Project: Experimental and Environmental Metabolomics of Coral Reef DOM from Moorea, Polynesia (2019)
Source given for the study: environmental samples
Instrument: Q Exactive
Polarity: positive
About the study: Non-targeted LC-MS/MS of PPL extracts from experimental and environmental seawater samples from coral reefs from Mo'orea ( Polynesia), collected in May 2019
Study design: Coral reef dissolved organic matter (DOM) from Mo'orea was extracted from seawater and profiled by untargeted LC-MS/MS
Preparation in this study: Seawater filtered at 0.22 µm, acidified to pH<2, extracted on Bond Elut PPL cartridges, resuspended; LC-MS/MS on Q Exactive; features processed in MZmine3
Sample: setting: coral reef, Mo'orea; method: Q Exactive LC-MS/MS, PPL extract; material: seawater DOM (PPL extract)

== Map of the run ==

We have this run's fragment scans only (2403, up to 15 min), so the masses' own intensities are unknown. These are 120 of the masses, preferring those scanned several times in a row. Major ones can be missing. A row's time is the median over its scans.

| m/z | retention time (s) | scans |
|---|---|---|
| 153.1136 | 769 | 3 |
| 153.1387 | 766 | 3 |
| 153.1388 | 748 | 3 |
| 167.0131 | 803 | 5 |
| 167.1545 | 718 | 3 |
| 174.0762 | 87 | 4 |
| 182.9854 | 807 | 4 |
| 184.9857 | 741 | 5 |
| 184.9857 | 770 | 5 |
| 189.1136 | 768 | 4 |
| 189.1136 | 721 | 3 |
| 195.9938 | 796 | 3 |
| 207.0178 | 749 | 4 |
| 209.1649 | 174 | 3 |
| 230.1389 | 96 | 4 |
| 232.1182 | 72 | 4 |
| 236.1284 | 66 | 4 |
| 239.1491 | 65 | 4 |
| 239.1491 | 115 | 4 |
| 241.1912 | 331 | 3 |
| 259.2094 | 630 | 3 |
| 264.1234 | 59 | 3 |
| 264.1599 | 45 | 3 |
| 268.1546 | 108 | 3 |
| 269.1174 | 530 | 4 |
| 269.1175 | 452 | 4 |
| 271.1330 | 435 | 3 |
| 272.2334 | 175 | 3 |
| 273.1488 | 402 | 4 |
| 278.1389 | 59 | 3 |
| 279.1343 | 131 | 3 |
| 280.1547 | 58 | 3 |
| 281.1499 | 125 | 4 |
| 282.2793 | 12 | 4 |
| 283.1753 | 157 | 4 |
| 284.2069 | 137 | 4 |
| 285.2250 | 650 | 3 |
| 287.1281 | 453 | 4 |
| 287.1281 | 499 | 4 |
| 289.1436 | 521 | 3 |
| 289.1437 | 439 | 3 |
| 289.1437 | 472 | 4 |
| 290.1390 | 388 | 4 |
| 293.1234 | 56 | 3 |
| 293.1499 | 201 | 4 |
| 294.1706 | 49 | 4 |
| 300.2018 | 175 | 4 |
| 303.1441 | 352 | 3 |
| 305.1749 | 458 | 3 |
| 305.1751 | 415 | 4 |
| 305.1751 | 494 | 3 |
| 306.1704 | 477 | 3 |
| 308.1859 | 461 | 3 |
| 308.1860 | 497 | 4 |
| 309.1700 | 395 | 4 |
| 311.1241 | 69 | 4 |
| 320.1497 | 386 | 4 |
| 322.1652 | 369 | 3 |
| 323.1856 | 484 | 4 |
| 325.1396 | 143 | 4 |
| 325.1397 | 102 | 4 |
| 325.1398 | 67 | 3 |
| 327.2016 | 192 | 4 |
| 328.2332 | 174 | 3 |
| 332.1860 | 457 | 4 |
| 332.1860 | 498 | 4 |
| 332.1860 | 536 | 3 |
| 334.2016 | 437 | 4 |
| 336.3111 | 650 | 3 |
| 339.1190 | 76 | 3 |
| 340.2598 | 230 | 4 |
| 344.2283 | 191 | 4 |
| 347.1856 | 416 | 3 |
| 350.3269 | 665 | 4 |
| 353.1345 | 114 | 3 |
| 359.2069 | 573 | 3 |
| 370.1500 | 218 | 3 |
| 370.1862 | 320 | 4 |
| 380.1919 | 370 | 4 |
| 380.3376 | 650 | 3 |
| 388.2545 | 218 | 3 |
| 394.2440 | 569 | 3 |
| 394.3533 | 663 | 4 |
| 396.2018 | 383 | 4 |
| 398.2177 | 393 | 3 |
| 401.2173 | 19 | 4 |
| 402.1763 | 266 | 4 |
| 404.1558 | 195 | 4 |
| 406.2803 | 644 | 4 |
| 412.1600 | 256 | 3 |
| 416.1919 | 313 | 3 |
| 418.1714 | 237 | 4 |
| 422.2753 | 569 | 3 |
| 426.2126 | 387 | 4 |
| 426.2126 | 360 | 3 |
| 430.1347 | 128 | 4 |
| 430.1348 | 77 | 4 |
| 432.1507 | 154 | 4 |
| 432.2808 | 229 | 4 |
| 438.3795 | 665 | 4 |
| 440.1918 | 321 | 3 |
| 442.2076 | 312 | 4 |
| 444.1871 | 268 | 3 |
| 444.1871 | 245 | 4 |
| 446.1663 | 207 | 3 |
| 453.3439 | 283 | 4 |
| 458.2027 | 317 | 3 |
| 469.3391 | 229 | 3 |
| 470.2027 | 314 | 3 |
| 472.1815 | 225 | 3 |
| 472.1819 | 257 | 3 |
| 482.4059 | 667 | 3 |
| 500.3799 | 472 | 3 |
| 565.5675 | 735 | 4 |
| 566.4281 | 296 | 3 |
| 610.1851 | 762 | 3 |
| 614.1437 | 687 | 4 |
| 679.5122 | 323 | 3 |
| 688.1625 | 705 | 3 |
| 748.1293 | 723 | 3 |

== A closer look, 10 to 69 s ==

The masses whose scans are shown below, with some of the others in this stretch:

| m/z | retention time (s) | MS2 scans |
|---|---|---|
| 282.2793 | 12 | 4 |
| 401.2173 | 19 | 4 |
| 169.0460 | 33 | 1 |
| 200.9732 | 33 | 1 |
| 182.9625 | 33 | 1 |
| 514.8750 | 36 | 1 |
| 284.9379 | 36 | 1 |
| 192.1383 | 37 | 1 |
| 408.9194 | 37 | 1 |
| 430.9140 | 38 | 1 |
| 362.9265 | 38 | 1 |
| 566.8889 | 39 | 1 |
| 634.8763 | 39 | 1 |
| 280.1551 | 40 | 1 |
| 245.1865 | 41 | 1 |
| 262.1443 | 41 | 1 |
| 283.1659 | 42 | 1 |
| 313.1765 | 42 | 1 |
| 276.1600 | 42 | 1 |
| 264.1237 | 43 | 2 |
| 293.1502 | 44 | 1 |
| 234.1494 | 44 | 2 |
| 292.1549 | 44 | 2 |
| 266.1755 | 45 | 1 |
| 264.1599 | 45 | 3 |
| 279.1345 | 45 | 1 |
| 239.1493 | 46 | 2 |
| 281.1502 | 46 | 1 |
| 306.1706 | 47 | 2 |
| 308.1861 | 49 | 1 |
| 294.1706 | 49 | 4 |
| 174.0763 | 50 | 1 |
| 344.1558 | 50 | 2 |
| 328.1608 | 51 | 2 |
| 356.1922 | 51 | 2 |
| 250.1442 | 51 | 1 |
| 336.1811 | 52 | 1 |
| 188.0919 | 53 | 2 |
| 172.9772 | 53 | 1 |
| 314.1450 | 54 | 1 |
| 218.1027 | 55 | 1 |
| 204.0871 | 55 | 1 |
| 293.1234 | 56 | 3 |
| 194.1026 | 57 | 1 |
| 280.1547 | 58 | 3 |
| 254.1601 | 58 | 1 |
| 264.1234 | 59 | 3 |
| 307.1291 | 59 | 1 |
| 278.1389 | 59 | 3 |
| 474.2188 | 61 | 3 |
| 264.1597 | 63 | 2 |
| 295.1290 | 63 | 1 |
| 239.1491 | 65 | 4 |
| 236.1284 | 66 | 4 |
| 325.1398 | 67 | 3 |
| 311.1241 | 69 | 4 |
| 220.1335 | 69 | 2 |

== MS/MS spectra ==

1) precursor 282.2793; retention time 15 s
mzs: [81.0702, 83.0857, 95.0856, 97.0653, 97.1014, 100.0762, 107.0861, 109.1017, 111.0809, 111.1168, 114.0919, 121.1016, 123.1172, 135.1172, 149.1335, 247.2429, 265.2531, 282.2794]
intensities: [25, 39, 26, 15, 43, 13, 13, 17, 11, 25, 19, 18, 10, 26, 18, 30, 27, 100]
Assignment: Tentatively the lipid FA 18:1 amide (C18H35NO, [M+H]+). Confidence 0.63.
Peaks: 81.0702 C6H9+; 83.0857 C6H11+ (C12H25NO lost); 95.0856 C7H11+ (C11H25NO lost); 97.0653 C6H9O+ (C12H27N lost); 97.1014 C7H13+ (C11H23NO lost); 100.0762 C5H10NO+ (C13H26 lost); 107.0861 C8H11+; 109.1017 C8H13+ (C10H23NO lost); 111.0809 C7H11O+ (C11H25N lost); 111.1168 C8H15+ (C10H21NO lost); 114.0919 C6H12NO+ (C12H24 lost); 121.1016 C9H13+; 123.1172 C9H15+ (C9H21NO lost); 135.1172 C10H15+; 149.1335 C11H17+; 247.2429 C18H31+ (H2O + NH3 lost); 265.2531 C18H33O+ (NH3 lost); 282.2794 precursor

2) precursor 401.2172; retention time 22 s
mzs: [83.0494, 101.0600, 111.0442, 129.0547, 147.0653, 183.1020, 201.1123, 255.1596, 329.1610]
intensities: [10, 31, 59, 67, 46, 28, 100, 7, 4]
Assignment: Composition C20H33O8+; not identified further. Confidence 1.00. Class: Carboxylic acids and derivatives.
Peaks: 83.0494 C5H7O+; 101.0600 C5H9O2+; 111.0442 C6H7O2+; 129.0547 C6H9O3+; 147.0653 C6H11O4+; 183.1020 C10H15O3+; 201.1123 C10H17O4+; 255.1596 C14H23O4+ (C6H10O4 lost)

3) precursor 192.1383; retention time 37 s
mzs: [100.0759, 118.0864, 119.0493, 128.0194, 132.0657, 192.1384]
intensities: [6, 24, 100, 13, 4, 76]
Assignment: Composition C12H18NO+; not identified further. Confidence 0.98. Class: Benzene and substituted derivatives. A better scan would help confirm this.
Peaks: 100.0759 C5H10NO+ (C7H8 lost); 119.0493 C8H7O+ (C4H11N lost); 192.1384 precursor

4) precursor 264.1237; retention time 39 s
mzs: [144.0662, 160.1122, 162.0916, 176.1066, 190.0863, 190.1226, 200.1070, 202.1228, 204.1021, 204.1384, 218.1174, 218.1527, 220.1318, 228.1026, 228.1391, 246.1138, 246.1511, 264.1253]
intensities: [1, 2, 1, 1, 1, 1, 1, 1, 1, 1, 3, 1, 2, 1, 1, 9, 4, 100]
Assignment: Losses from the precursor: H2O to 246.1138, 2 H2O to 228.1026, CH2O2 to 218.1174, C2H4O2 to 204.1021. Small ions: 160.1122 C11H14N+, 144.0662 C6H10NO3+.

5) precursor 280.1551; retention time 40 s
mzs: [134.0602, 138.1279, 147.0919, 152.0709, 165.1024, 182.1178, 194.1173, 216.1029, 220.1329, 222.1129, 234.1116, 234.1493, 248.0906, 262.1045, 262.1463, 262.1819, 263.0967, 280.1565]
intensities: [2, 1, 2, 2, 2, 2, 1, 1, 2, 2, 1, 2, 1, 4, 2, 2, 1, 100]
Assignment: Losses from the precursor: CH2O2 to 234.1493, C2H4O2 to 220.1329. Small ions: 152.0709 C8H10NO2+, 147.0919 C9H11N2+, 138.1279 C9H16N+.

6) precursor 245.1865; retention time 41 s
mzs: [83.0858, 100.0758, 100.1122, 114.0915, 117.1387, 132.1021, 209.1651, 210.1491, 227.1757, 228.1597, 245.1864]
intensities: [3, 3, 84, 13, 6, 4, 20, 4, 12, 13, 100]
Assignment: Likely formula C12H24N2O3 ([M+H]+, ion C12H25N2O3+). Confidence 0.99.
Ranked candidates for C12H24N2O3 [M+H]+: 6-(6-aminohexylamino)-6-oxohexanoic acid, NCCCCCCNC(=O)CCCCC(=O)O (in silico), p=9%; N-(6-aminohexanoyl)-6-aminohexanoic acid, NCCCCCC(=O)NCCCCCC(=O)O, p=4%; none of these, p=87%
Peaks: 83.0858 C6H11+ (C6H14N2O3 lost); 100.1122 C6H14N+ (C6H11NO3 lost); 114.0915 C6H12NO+ (C6H13NO2 lost); 117.1387 C6H17N2+ (C6H8O3 lost); 132.1021 C6H14NO2+ (C6H11NO lost); 209.1651 C12H21N2O+ (2 H2O lost); 210.1491 C12H20NO2+ (H2O + NH3 lost); 227.1757 C12H23N2O2+ (H2O lost); 228.1597 C12H22NO3+ (NH3 lost); 245.1864 precursor

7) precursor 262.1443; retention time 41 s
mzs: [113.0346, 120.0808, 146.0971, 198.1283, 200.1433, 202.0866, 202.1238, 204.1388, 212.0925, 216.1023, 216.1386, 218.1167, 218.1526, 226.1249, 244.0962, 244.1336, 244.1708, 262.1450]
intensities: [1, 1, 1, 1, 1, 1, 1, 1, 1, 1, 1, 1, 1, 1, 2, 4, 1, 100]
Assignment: Composition C15H20NO3+; not identified further. Confidence 1.00.
Peaks: 120.0808 C8H10N+ (C7H10O3 lost); 146.0971 C10H12N+ (C5H8O3 lost); 198.1283 C14H16N+ (CH2O2 + H2O lost); 200.1433 C14H18N+ (CH2O3 lost); 202.0866 C12H12NO2+ (C3H8O lost); 202.1238 C13H16NO+ (C2H4O2 lost); 204.1388 C13H18NO+ (C2H2O2 lost); 216.1023 C13H14NO2+ (C2H6O lost); 216.1386 C14H18NO+ (CH2O2 lost); 244.1336 C15H18NO2+ (H2O lost); 262.1450 precursor

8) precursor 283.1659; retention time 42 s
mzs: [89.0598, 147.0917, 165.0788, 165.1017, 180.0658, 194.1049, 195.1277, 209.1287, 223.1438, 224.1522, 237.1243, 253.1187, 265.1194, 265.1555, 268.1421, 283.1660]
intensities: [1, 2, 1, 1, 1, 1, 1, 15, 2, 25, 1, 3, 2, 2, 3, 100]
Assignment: Ion formula probably C14H23N2O4+. Confidence 0.55.
Peaks: 147.0917 C9H11N2+ (C5H12O4 lost); 209.1287 C11H17N2O2+ (C3H6O2 lost); 223.1438 C12H19N2O2+ (C2H4O2 lost); 224.1522 C12H20N2O2+•; 253.1187 C12H17N2O4+ (C2H6 lost); 265.1555 C14H21N2O3+ (H2O lost); 268.1421 C13H20N2O4+•; 283.1660 precursor

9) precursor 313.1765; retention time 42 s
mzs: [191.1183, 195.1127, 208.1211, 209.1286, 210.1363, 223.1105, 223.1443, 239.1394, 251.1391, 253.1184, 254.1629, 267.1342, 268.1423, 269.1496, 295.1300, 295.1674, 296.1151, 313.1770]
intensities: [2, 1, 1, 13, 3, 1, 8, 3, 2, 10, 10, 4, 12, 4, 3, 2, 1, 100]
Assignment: Ion formula probably C15H25N2O5+. Confidence 0.75.
Peaks: 191.1183 C11H15N2O+ (C4H10O4 lost); 195.1127 C10H15N2O2+ (C5H10O3 lost); 209.1286 C11H17N2O2+ (C4H8O3 lost); 210.1363 C11H18N2O2+•; 223.1443 C12H19N2O2+ (C3H6O3 lost); 239.1394 C12H19N2O3+ (C3H6O2 lost); 251.1391 C13H19N2O3+ (C2H6O2 lost); 253.1184 C12H17N2O4+ (C3H8O lost); 254.1629 C13H22N2O3+•; 267.1342 C13H19N2O4+ (C2H6O lost); 268.1423 C13H20N2O4+•; 269.1496 C13H21N2O4+ (C2H4O lost); 313.1770 precursor

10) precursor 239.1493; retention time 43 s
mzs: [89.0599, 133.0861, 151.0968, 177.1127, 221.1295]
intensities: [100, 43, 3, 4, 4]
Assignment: [M+H]+ of C10H22O6, probably pentaethylene glycol, OCCOCCOCCOCCOCCO. Confidence 0.84. Class: Organooxygen compounds.
Ranked candidates for C10H22O6 [M+H]+: pentaethylene glycol, OCCOCCOCCOCCOCCO, p=84%; none of these, p=16%
Peaks: 89.0599 C4H9O2+ from *CCOCCO; 133.0861 C6H13O3+ from *CCOCCOCCO; 177.1127 C8H17O4+ from *CCOCCOCCOCCO

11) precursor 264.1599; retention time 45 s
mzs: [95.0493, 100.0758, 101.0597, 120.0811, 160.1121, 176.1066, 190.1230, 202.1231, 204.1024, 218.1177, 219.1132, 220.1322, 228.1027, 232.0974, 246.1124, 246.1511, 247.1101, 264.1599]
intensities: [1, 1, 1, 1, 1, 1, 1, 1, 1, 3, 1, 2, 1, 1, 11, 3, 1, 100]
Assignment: Composition C15H22NO3+; not identified further.

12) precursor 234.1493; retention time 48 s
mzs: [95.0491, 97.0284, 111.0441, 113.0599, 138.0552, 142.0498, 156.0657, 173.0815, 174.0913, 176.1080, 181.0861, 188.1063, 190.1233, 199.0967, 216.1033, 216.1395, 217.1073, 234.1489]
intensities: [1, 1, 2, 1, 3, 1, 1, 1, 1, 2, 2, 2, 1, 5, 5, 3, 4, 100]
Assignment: Ion formula probably C14H20NO2+. A better scan would help confirm this. Confidence 0.79.
Peaks: 95.0491 C6H7O+ (C8H13NO lost); 97.0284 C5H5O2+ (C9H15N lost); 111.0441 C6H7O2+ (C8H13N lost); 113.0599 C6H9O2+ (C8H11N lost); 138.0552 C7H8NO2+ (C7H12 lost); 174.0913 C11H12NO+ (C3H8O lost); 176.1080 C11H14NO+ (C3H6O lost); 188.1063 C12H14NO+ (C2H6O lost); 190.1233 C12H16NO+ (C2H4O lost); 216.1395 C14H18NO+ (H2O lost); 234.1489 precursor

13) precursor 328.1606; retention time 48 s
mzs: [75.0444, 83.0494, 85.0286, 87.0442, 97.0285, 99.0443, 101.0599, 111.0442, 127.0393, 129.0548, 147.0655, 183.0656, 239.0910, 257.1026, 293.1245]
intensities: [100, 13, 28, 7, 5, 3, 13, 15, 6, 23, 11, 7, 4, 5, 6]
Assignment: Likely formula C12H22O9 ([M+NH4]+, ion C12H26NO9+). Confidence 0.99.
Peaks: 75.0444 C3H7O2+; 83.0494 C5H7O+; 85.0286 C4H5O2+; 87.0442 C4H7O2+; 97.0285 C5H5O2+; 101.0599 C5H9O2+; 111.0442 C6H7O2+; 127.0393 C6H7O3+; 129.0548 C6H9O3+; 147.0655 C6H11O4+ (C6H15NO5 lost); 183.0656 C9H11O4+; 239.0910 C12H15O5+; 257.1026 C12H17O6+; 293.1245 C12H21O8+ (H2O + NH3 lost)

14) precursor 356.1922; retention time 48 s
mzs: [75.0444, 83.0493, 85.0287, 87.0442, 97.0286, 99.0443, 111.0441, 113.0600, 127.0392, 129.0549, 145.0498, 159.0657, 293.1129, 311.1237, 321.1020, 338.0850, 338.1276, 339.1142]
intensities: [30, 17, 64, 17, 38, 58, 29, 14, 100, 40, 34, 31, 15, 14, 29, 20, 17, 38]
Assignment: Likely formula C14H26O9 ([M+NH4]+, ion C14H30NO9+). Confidence 0.88.
Peaks: 75.0444 C3H7O2+; 83.0493 C5H7O+; 85.0287 C4H5O2+; 87.0442 C4H7O2+; 97.0286 C5H5O2+; 99.0443 C5H7O2+; 111.0441 C6H7O2+; 113.0600 C6H9O2+; 127.0392 C6H7O3+; 129.0549 C6H9O3+; 145.0498 C6H9O4+; 159.0657 C7H11O4+

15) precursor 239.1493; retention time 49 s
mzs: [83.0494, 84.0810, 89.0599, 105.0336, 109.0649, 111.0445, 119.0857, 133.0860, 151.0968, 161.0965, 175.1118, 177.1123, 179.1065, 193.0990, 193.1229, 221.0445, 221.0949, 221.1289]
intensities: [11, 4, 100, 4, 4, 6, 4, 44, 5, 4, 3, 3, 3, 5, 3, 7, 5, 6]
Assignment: Candidate ion formulas, none certain: C10H23O6+, score 0.62. Top candidate: [M+H]+ of C10H22O6. If C10H23O6+: fragment formulas: 151.0968 C6H15O4+, 133.0860 C6H13O3+, 111.0445 C6H7O2+, 105.0336 C7H5O+, 89.0599 C4H9O2+, 83.0494 C5H7O+. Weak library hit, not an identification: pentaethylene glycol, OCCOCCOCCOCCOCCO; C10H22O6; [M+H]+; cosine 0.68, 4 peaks.

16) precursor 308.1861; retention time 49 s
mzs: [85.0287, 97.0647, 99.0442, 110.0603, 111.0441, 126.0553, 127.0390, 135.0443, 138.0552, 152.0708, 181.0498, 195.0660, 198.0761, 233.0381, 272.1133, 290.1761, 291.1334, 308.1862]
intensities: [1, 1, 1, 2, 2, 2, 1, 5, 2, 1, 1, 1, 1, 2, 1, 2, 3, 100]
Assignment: Composition C17H26NO4+; not identified further. Confidence 0.98.
Peaks: 85.0287 C4H5O2+; 97.0647 C6H9O+; 99.0442 C5H7O2+; 110.0603 C6H8NO+ (C11H18O3 lost); 111.0441 C6H7O2+ (C11H19NO2 lost); 126.0553 C6H8NO2+ (C11H18O2 lost); 127.0390 C6H7O3+ (C11H19NO lost); 135.0443 C8H7O2+ (C9H19NO2 lost); 138.0552 C7H8NO2+ (C10H18O2 lost); 152.0708 C8H10NO2+ (C9H16O2 lost); 181.0498 C9H9O4+ (C8H17N lost); 195.0660 C10H11O4+ (C7H15N lost); 198.0761 C9H12NO4+ (C8H14 lost); 290.1761 C17H24NO3+ (H2O lost); 308.1862 precursor

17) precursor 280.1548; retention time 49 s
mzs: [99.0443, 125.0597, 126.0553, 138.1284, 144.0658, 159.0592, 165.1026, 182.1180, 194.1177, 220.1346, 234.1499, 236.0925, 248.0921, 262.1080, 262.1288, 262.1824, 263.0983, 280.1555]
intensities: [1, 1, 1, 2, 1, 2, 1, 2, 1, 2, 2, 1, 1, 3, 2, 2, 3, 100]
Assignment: Ion formula probably C15H22NO4+. Confidence 0.85.
Peaks: 99.0443 C5H7O2+ (C10H15NO2 lost); 125.0597 C7H9O2+ (C8H13NO2 lost); 126.0553 C6H8NO2+ (C9H14O2 lost); 138.1284 C9H16N+ (C6H6O4 lost); 144.0658 C6H10NO3+ (C9H12O lost); 182.1180 C10H16NO2+ (C5H6O2 lost); 194.1177 C11H16NO2+ (C4H6O2 lost); 234.1499 C14H20NO2+ (CH2O2 lost); 236.0925 C12H14NO4+ (C3H8 lost); 280.1555 precursor

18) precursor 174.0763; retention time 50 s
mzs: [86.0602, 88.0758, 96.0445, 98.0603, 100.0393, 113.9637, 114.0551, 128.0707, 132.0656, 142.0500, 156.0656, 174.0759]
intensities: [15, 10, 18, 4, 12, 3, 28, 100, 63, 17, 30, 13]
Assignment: Likely formula C7H11NO4 ([M+H]+, ion C7H12NO4+). Confidence 1.00.
Peaks: 86.0602 C4H8NO+ (C3H4O3 lost); 88.0758 C4H10NO+ (C3H2O3 lost); 96.0445 C5H6NO+ (C2H6O3 lost); 98.0603 C5H8NO+ (C2H4O3 lost); 100.0393 C4H6NO2+ (C3H6O2 lost); 114.0551 C5H8NO2+ (C2H4O2 lost); 128.0707 C6H10NO2+ (CH2O2 lost); 132.0656 C5H10NO3+ (C2H2O lost); 142.0500 C6H8NO3+ (CH4O lost); 156.0656 C7H10NO3+ (H2O lost); 174.0759 precursor

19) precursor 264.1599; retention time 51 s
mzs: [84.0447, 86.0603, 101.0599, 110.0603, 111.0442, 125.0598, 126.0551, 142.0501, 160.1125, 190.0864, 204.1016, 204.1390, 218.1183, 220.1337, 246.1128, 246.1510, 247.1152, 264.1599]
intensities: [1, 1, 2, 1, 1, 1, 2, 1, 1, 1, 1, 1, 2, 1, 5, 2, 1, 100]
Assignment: Composition C15H22NO3+; not identified further. Confidence 0.94.
Peaks: 84.0447 C4H6NO+ (C11H16O2 lost); 86.0603 C4H8NO+ (C11H14O2 lost); 101.0599 C5H9O2+ (C10H13NO lost); 110.0603 C6H8NO+ (C9H14O2 lost); 111.0442 C6H7O2+ (C9H15NO lost); 125.0598 C7H9O2+ (C8H13NO lost); 126.0551 C6H8NO2+ (C9H14O lost); 142.0501 C6H8NO3+ (C9H14 lost); 160.1125 C11H14N+ (C4H8O3 lost); 190.0864 C11H12NO2+ (C4H10O lost); 204.1016 C12H14NO2+ (C3H8O lost); 204.1390 C13H18NO+ (C2H4O2 lost); 218.1183 C13H16NO2+ (C2H6O lost); 220.1337 C13H18NO2+ (C2H4O lost); 264.1599 precursor

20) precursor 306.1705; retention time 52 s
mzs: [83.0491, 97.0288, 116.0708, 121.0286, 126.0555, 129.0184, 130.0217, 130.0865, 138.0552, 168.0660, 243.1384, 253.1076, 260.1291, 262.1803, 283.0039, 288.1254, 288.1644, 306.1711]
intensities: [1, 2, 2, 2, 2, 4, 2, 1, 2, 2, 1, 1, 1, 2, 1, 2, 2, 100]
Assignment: Ion formula probably C17H24NO4+. Confidence 0.80.
Peaks: 83.0491 C5H7O+; 97.0288 C5H5O2+; 116.0708 C5H10NO2+ (C12H14O2 lost); 121.0286 C7H5O2+ (C10H19NO2 lost); 126.0555 C6H8NO2+ (C11H16O2 lost); 129.0184 C5H5O4+ (C12H19N lost); 130.0865 C6H12NO2+ (C11H12O2 lost); 138.0552 C7H8NO2+ (C10H16O2 lost); 168.0660 C8H10NO3+ (C9H14O lost); 243.1384 C16H19O2+ (CH5NO2 lost); 260.1291 C15H18NO3+ (C2H6O lost); 262.1803 C16H24NO2+ (CO2 lost); 306.1711 precursor

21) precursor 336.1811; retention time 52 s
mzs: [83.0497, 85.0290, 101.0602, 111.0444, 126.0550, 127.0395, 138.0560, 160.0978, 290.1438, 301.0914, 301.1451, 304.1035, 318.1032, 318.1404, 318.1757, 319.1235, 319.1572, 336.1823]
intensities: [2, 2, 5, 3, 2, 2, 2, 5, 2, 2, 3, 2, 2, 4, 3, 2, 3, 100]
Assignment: Composition C18H26NO5+; not identified further. Confidence 0.97.
Ranked candidates for C18H22O5 [M+NH4]+: Zearalenone, CC1CCCC(=O)CCCC=Cc2cc(O)cc(O)c2C(=O)O1, p=24%; Eurycolactone D, CC1CC(=O)C2(C)C1=CC(=O)C1(C)C3C(=O)OC(C3C)C(O)C21, p=7%; none of these, p=69%
Peaks: 83.0497 C5H7O+; 85.0290 C4H5O2+; 101.0602 C5H9O2+; 111.0444 C6H7O2+; 126.0550 C6H8NO2+; 127.0395 C6H7O3+; 138.0560 C7H8NO2+ (C11H18O3 lost); 160.0978 C7H14NO3+ (C11H12O2 lost); 336.1823 precursor

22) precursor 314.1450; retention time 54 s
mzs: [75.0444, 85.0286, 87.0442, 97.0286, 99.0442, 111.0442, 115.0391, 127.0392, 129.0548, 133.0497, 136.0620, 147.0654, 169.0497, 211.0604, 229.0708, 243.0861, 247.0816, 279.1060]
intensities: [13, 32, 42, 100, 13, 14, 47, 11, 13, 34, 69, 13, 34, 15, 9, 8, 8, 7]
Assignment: Likely formula C11H20O9 ([M+NH4]+, ion C11H24NO9+). Confidence 0.97. Class: Organooxygen compounds.
Peaks: 75.0444 C3H7O2+; 85.0286 C4H5O2+; 87.0442 C4H7O2+; 97.0286 C5H5O2+; 99.0442 C5H7O2+; 111.0442 C6H7O2+; 115.0391 C5H7O3+; 127.0392 C6H7O3+; 129.0548 C6H9O3+; 133.0497 C5H9O4+ (C6H15NO5 lost); 147.0654 C6H11O4+ (C5H13NO5 lost); 169.0497 C8H9O4+; 211.0604 C10H11O5+; 229.0708 C10H13O6+; 243.0861 C11H15O6+; 247.0816 C10H15O7+

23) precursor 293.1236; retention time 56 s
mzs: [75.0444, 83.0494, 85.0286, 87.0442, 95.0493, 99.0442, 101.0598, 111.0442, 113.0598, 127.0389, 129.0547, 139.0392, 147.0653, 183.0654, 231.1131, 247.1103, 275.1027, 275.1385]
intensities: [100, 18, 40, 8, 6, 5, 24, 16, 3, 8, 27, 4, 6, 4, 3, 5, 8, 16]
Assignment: Composition C12H21O8+; not identified further. Confidence 1.00.
Ranked candidates for C12H22O9 [M+H-H2O]+: alpha-Rha-(1->2)-Rha, CC1OC(OC2C(O)OC(C)C(O)C2O)C(O)C(O)C1O, p=6%; alpha-Rhap-(1->3)-Rhap, CC1OC(OC2C(O)C(C)OC(O)C2O)C(O)C(O)C1O, p=5%; none of these, p=89%
Peaks: 75.0444 C3H7O2+; 83.0494 C5H7O+; 85.0286 C4H5O2+; 87.0442 C4H7O2+; 95.0493 C6H7O+ (C6H14O7 lost); 99.0442 C5H7O2+ (C7H14O6 lost); 101.0598 C5H9O2+ (C7H12O6 lost); 111.0442 C6H7O2+ (C6H14O6 lost); 127.0389 C6H7O3+ (C6H14O5 lost); 129.0547 C6H9O3+ (C6H12O5 lost); 147.0653 C6H11O4+ (C6H10O4 lost)

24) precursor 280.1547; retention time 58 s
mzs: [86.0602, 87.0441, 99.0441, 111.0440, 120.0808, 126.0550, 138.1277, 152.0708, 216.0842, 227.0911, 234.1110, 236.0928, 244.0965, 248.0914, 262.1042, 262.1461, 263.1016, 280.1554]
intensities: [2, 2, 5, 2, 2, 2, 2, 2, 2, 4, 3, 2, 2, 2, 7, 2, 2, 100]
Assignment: Ion formula probably C15H22NO4+. Confidence 0.84.
Peaks: 86.0602 C4H8NO+ (C11H14O3 lost); 87.0441 C4H7O2+ (C11H15NO2 lost); 99.0441 C5H7O2+ (C10H15NO2 lost); 111.0440 C6H7O2+ (C9H15NO2 lost); 120.0808 C8H10N+ (C7H12O4 lost); 126.0550 C6H8NO2+ (C9H14O2 lost); 138.1277 C9H16N+ (C6H6O4 lost); 152.0708 C8H10NO2+ (C7H12O2 lost); 236.0928 C12H14NO4+ (C3H8 lost); 280.1554 precursor

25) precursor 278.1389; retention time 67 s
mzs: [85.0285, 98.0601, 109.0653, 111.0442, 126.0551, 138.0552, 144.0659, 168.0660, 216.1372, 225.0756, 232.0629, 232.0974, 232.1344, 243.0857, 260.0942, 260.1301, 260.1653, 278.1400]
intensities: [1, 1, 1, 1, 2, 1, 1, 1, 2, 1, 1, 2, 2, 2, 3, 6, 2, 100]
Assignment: Ion formula probably C15H20NO4+. Confidence 0.81.
Peaks: 85.0285 C4H5O2+ (C11H15NO2 lost); 98.0601 C5H8NO+ (C10H12O3 lost); 109.0653 C7H9O+ (C8H11NO3 lost); 111.0442 C6H7O2+ (C9H13NO2 lost); 126.0551 C6H8NO2+ (C9H12O2 lost); 138.0552 C7H8NO2+ (C8H12O2 lost); 144.0659 C6H10NO3+ (C9H10O lost); 168.0660 C8H10NO3+ (C7H10O lost); 232.0974 C13H14NO3+ (C2H6O lost); 232.1344 C14H18NO2+ (CH2O2 lost); 278.1400 precursor

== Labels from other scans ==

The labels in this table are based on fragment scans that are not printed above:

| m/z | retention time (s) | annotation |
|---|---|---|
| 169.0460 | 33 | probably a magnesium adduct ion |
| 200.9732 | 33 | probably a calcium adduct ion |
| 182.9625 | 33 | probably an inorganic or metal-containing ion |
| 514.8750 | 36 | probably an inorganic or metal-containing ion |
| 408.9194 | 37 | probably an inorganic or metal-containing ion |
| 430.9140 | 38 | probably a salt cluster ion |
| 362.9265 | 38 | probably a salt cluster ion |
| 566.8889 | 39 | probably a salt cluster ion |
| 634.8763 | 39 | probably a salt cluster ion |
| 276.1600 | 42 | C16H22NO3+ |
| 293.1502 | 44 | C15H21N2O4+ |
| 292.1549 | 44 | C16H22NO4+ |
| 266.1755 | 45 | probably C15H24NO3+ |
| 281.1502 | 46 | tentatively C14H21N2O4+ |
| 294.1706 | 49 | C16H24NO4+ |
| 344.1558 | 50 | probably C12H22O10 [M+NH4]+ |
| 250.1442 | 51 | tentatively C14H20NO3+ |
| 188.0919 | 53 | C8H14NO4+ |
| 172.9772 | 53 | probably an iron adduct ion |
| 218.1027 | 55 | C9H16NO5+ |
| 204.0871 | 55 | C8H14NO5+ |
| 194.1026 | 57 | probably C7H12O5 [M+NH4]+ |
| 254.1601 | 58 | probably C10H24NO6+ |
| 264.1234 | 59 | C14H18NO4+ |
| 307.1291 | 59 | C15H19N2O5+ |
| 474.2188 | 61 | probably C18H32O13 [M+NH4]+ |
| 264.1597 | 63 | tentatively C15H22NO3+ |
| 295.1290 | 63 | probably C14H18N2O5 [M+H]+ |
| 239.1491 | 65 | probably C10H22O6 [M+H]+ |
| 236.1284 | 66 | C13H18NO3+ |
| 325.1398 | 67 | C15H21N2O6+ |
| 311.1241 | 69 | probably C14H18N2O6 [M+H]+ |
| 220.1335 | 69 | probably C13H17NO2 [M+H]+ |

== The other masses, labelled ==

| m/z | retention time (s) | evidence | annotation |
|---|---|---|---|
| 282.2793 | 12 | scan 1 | tentatively FA 18:1 amide, C18H35NO [M+H]+, usually a lab contaminant |
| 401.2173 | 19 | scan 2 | C20H33O8+ |
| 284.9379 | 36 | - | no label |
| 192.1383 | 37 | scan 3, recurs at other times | probably C12H18NO+ (perhaps background, or a peak's tail) |
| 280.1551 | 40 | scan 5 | no label |
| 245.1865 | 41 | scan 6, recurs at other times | probably C12H24N2O3 [M+H]+ (perhaps background, or a peak's tail) |
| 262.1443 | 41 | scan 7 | C15H20NO3+ |
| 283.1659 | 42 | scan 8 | tentatively C14H23N2O4+ |
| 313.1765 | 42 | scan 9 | tentatively C15H25N2O5+ |
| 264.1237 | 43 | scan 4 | no label |
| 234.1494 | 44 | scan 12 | tentatively C14H20NO2+ |
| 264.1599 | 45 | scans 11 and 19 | probably C15H22NO3+ |
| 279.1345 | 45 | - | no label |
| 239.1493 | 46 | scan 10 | likely pentaethylene glycol, C10H22O6 [M+H]+, usually a lab contaminant |
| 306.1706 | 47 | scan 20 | tentatively C17H24NO4+ |
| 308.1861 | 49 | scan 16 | C17H26NO4+ |
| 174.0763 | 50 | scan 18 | probably C7H11NO4 [M+H]+ |
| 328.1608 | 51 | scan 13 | probably C12H22O9 [M+NH4]+ |
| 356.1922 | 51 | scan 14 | probably C14H26O9 [M+NH4]+ |
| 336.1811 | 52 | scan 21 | C18H26NO5+ |
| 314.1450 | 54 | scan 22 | probably C11H20O9 [M+NH4]+ |
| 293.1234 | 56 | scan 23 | C12H21O8+ |
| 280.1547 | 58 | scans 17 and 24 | tentatively C15H22NO4+ |
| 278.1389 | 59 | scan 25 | tentatively C15H20NO4+ |